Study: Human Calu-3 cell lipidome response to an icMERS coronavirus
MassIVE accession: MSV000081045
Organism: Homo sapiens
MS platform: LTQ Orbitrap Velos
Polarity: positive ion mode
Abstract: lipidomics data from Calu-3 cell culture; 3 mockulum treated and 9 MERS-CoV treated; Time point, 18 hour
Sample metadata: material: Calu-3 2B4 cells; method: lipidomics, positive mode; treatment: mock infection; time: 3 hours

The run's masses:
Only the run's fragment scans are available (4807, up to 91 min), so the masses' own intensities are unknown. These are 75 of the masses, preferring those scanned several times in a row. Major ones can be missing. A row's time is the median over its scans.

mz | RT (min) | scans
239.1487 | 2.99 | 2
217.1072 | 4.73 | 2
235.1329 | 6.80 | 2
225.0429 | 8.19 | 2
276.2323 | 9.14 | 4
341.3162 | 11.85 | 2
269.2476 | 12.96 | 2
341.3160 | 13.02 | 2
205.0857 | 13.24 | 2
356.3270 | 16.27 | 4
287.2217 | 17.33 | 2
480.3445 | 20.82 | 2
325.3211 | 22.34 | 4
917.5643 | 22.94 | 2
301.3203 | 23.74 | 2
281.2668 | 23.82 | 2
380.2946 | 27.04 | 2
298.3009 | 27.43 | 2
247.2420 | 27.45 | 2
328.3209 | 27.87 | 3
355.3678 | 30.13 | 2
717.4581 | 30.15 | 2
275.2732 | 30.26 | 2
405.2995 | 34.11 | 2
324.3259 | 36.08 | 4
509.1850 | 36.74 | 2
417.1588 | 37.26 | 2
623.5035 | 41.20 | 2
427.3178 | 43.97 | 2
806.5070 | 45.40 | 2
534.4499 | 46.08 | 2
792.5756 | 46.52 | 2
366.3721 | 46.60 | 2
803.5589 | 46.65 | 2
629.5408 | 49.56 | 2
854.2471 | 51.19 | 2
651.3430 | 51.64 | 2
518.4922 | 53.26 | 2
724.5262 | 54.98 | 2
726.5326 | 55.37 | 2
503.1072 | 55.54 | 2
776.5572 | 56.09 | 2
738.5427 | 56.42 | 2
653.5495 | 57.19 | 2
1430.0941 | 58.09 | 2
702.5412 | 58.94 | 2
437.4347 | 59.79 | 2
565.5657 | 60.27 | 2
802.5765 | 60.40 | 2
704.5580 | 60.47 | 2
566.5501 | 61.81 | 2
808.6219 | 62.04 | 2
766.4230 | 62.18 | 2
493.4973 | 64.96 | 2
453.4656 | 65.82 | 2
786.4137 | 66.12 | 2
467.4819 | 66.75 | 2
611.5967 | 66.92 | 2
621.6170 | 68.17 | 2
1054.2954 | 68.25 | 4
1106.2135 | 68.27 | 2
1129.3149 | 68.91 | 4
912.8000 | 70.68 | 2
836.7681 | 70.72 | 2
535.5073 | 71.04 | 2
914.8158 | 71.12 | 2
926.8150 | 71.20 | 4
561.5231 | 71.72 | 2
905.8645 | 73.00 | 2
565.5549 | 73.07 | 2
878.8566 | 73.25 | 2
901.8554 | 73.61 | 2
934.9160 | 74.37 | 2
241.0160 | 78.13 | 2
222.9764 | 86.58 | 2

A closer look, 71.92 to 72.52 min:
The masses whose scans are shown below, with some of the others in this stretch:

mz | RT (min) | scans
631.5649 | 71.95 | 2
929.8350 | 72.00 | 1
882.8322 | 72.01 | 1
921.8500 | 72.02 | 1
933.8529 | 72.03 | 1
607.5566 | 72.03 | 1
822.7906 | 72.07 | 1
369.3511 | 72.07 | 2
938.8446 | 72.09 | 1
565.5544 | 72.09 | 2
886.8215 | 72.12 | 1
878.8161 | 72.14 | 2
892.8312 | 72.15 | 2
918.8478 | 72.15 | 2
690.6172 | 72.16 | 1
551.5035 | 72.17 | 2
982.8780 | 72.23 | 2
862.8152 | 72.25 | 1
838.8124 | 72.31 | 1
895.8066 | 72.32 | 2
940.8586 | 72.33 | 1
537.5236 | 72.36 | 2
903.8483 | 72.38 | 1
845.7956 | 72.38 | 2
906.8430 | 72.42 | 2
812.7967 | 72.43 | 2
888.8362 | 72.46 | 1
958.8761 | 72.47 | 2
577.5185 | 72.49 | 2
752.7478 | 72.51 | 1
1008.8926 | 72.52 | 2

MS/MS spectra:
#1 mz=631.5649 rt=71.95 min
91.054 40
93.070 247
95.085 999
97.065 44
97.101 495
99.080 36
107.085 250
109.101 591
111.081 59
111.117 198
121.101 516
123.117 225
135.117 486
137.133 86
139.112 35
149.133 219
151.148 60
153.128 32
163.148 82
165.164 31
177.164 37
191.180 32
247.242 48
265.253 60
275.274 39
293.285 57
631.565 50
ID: Ion formula C41H75O4+; adduct and structure open. Likely class: Glycerolipids.
Annotated peaks:
  631.565 = precursor
  293.285 = C20H37O+
  265.253 = C18H33O+
  247.242 = C18H31+
  163.148 = C12H19+
  151.148 = C11H19+
  149.133 = C11H17+
  137.133 = C10H17+
  135.117 = C10H15+
  123.117 = C9H15+
  121.101 = C9H13+
  111.117 = C8H15+
  111.081 = C7H11O+
  109.101 = C8H13+
  107.085 = C8H11+
  97.101 = C7H13+
  97.065 = C6H9O+
  95.085 = C7H11+
  93.070 = C7H9+

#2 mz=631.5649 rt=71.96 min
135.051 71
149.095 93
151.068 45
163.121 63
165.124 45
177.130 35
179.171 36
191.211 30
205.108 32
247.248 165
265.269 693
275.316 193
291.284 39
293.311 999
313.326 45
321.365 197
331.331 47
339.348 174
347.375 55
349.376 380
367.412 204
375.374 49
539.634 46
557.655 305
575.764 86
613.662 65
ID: Ion formula C41H75O4+; adduct and structure open. This scan alone may not settle the call.

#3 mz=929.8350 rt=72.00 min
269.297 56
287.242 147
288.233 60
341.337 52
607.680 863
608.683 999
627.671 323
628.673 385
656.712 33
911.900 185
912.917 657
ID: Best ion formula, uncertain: C59H110NO6+. The selected precursor is its M+1 isotope peak.

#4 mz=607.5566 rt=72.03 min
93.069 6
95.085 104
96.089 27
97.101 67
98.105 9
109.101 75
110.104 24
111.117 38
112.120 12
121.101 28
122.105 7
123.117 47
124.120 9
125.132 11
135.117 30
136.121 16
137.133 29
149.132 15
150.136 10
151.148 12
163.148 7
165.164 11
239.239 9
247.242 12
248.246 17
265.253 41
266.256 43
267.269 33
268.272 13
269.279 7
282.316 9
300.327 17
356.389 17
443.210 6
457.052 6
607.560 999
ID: Best ion formula, uncertain: C39H73O4+. The selected precursor is its M+2 isotope peak.

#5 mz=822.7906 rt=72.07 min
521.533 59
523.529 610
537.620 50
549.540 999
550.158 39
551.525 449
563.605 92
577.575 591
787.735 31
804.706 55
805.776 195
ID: Best ion formula, uncertain: C52H104NO5+. This scan alone may not settle the call.

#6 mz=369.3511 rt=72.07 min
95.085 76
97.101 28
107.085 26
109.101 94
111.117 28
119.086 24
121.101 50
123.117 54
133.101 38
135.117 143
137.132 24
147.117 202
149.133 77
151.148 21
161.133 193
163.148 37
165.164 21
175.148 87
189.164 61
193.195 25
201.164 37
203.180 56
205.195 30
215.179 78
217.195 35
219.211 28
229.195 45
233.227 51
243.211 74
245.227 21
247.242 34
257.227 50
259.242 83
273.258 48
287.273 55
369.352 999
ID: Ion formula C27H45+; adduct and structure open. Likely class: Steroids and steroid derivatives.
Annotated peaks:
  369.352 = precursor
  287.273 = C21H35+
  273.258 = C20H33+
  259.242 = C19H31+
  257.227 = C19H29+
  247.242 = C18H31+
  245.227 = C18H29+
  243.211 = C18H27+
  233.227 = C17H29+
  229.195 = C17H25+
  219.211 = C16H27+
  217.195 = C16H25+
  215.179 = C16H23+
  205.195 = C15H25+
  203.180 = C15H23+
  201.164 = C15H21+
  193.195 = C14H25+
  189.164 = C14H21+
  175.148 = C13H19+
  165.164 = C12H21+
  163.148 = C12H19+
  161.133 = C12H17+
  151.148 = C11H19+
  149.133 = C11H17+
  147.117 = C11H15+
  137.132 = C10H17+
  135.117 = C10H15+
  133.101 = C10H13+
  123.117 = C9H15+
  121.101 = C9H13+
  119.086 = C9H11+
  111.117 = C8H15+
  109.101 = C8H13+
  107.085 = C8H11+
  97.101 = C7H13+
  95.085 = C7H11+

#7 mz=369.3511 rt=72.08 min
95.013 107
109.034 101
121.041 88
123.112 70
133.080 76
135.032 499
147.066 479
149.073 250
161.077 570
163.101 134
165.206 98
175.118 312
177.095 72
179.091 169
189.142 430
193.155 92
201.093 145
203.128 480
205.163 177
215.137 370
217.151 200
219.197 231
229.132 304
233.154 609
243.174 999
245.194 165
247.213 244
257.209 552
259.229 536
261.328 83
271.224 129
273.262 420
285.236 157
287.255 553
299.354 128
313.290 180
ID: Ion formula C27H45+; adduct and structure open. This scan alone may not settle the call. Some main peaks are unassigned, so the spectrum may be mixed.

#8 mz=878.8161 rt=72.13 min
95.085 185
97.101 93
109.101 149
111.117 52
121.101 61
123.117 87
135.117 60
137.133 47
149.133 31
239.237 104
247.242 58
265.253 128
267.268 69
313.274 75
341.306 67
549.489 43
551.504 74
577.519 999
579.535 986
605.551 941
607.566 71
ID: Lipid: TG 52:1 (C55H104O6, [M+NH4]+). Only the total of carbons and double bonds is known.
Annotated peaks:
  607.566 = C39H75O4+
  605.551 = C39H73O4+
  579.535 = C37H71O4+
  577.519 = C37H69O4+
  551.504 = C35H67O4+
  549.489 = C35H65O4+
  341.306 = C21H41O3+
  313.274 = C19H37O3+
  267.268 = C18H35O+
  265.253 = C18H33O+
  247.242 = C18H31+
  239.237 = C16H31O+
  137.133 = C10H17+
  135.117 = C10H15+
  123.117 = C9H15+
  121.101 = C9H13+
  111.117 = C8H15+
  109.101 = C8H13+
  97.101 = C7H13+
  95.085 = C7H11+

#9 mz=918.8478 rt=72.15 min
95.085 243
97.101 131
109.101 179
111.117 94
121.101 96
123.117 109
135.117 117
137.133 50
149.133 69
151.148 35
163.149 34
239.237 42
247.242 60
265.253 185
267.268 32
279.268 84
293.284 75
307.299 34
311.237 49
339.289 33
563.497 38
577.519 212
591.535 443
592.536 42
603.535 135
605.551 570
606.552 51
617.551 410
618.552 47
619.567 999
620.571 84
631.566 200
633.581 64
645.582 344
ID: triacylglycerol; TG 55:2; C58H108O6; [M+NH4]+.
Annotated peaks:
  645.582 = C42H77O4+
  633.581 = C41H77O4+
  631.566 = C41H75O4+
  619.567 = C40H75O4+
  617.551 = C40H73O4+
  605.551 = C39H73O4+
  603.535 = C39H71O4+
  591.535 = C38H71O4+
  577.519 = C37H69O4+
  311.237 = C22H31O+
  293.284 = C20H37O+
  279.268 = C19H35O+
  265.253 = C18H33O+
  247.242 = C18H31+
  239.237 = C16H31O+
  149.133 = C11H17+
  137.133 = C10H17+
  135.117 = C10H15+
  123.117 = C9H15+
  121.101 = C9H13+
  111.117 = C8H15+
  109.101 = C8H13+
  97.101 = C7H13+
  95.085 = C7H11+

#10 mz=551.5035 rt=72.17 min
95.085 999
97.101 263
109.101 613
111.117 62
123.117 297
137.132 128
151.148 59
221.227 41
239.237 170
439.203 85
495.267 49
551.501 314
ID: Ion formula C35H67O4+; adduct and structure open. Likely class: Glycerolipids.
Annotated peaks:
  551.501 = precursor
  239.237 = C16H31O+
  221.227 = C16H29+
  151.148 = C11H19+
  137.132 = C10H17+
  123.117 = C9H15+
  111.117 = C8H15+
  109.101 = C8H13+
  97.101 = C7H13+
  95.085 = C7H11+

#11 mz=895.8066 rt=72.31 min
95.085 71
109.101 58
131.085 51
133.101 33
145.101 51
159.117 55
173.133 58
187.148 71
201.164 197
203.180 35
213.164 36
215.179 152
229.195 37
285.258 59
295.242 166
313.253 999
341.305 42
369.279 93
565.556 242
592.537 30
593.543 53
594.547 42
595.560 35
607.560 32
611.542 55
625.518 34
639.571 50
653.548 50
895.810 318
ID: Likely formula C59H106O5 ([M+H]+, ion C59H107O5+). Likely class: Glycerolipids.
Annotated peaks:
  895.810 = precursor
  653.548 = C43H73O4+
  639.571 = C43H75O3+
  611.542 = C41H71O3+
  565.556 = C37H73O3+
  369.279 = C25H37O2+
  341.305 = C21H41O3+
  313.253 = C22H33O+
  295.242 = C22H31+
  285.258 = C21H33+
  215.179 = C16H23+
  201.164 = C15H21+
  187.148 = C14H19+
  173.133 = C13H17+
  159.117 = C12H15+
  145.101 = C11H13+
  131.085 = C10H11+
  109.101 = C8H13+
  95.085 = C7H11+

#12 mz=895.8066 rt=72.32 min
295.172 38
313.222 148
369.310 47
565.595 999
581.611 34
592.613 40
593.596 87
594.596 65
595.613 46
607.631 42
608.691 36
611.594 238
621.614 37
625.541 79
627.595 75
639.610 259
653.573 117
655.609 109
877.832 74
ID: Ion formula C59H107O5+; adduct and structure open. This scan alone may not settle the call.

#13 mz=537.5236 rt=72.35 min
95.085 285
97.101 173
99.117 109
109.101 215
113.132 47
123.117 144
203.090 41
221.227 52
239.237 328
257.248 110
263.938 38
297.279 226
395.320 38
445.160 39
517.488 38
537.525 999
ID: Best ion formula, uncertain: C35H69O3+.
Annotated peaks:
  537.525 = precursor
  297.279 = C19H37O2+
  257.248 = C16H33O2+
  239.237 = C16H31O+
  221.227 = C16H29+
  123.117 = C9H15+
  113.132 = C8H17+
  109.101 = C8H13+
  99.117 = C7H15+
  97.101 = C7H13+
  95.085 = C7H11+

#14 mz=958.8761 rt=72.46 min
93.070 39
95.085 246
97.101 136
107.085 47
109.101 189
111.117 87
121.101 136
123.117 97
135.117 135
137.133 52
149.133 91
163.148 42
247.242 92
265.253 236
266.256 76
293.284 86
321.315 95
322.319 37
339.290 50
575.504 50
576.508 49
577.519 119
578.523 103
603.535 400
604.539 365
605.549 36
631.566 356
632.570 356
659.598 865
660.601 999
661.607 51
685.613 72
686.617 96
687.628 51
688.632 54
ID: [M+NH4]+ of TG 58:3, C61H112O6 (rule-based lipid annotation).
Annotated peaks:
  687.628 = C45H83O4+
  685.613 = C45H81O4+
  659.598 = C43H79O4+
  631.566 = C41H75O4+
  603.535 = C39H71O4+
  577.519 = C37H69O4+
  575.504 = C37H67O4+
  339.290 = C21H39O3+
  321.315 = C22H41O+
  293.284 = C20H37O+
  265.253 = C18H33O+
  247.242 = C18H31+
  163.148 = C12H19+
  149.133 = C11H17+
  137.133 = C10H17+
  135.117 = C10H15+
  123.117 = C9H15+
  121.101 = C9H13+
  111.117 = C8H15+
  109.101 = C8H13+
  107.085 = C8H11+
  97.101 = C7H13+
  95.085 = C7H11+

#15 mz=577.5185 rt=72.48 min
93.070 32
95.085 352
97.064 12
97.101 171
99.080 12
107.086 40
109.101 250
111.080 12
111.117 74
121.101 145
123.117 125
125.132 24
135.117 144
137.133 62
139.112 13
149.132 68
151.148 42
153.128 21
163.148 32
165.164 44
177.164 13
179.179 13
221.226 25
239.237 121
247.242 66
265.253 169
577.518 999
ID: Ion formula C37H69O4+; adduct and structure open. Likely class: Glycerolipids.
Annotated peaks:
  577.518 = precursor
  265.253 = C18H33O+
  247.242 = C18H31+
  239.237 = C16H31O+
  221.226 = C16H29+
  165.164 = C12H21+
  163.148 = C12H19+
  153.128 = C10H17O+
  151.148 = C11H19+
  149.132 = C11H17+
  137.133 = C10H17+
  135.117 = C10H15+
  125.132 = C9H17+
  123.117 = C9H15+
  121.101 = C9H13+
  111.117 = C8H15+
  109.101 = C8H13+
  107.086 = C8H11+
  97.101 = C7H13+
  95.085 = C7H11+
  93.070 = C7H9+

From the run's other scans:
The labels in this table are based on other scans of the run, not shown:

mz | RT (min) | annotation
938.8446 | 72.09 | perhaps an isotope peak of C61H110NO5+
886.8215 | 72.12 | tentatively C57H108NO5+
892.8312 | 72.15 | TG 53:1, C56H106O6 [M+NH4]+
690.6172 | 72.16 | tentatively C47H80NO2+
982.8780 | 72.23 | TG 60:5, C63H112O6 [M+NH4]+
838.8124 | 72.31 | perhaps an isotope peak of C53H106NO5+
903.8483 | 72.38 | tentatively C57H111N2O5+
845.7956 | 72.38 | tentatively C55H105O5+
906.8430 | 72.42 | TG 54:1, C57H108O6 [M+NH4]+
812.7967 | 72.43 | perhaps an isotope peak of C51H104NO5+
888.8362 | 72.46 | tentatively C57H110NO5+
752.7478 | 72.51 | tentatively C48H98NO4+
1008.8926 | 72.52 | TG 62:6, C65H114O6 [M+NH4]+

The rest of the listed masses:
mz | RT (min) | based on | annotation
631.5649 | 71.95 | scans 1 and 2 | C41H75O4+
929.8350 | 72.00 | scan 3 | perhaps an isotope peak of C59H110NO6+
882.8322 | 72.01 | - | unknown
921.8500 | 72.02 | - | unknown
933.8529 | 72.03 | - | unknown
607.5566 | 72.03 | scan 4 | perhaps an isotope peak of C39H73O4+
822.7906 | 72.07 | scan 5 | tentatively C52H104NO5+
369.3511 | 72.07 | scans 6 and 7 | C27H45+
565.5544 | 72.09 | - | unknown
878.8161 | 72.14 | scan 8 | TG 52:1, C55H104O6 [M+NH4]+
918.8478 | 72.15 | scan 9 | TG 55:2, C58H108O6 [M+NH4]+
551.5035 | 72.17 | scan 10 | C35H67O4+
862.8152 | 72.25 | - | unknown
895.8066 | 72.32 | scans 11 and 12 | probably C59H106O5 [M+H]+
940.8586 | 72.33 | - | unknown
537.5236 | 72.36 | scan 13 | tentatively C35H69O3+
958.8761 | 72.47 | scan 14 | TG 58:3, C61H112O6 [M+NH4]+
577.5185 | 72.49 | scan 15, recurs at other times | C37H69O4+ (perhaps background, or a peak's tail)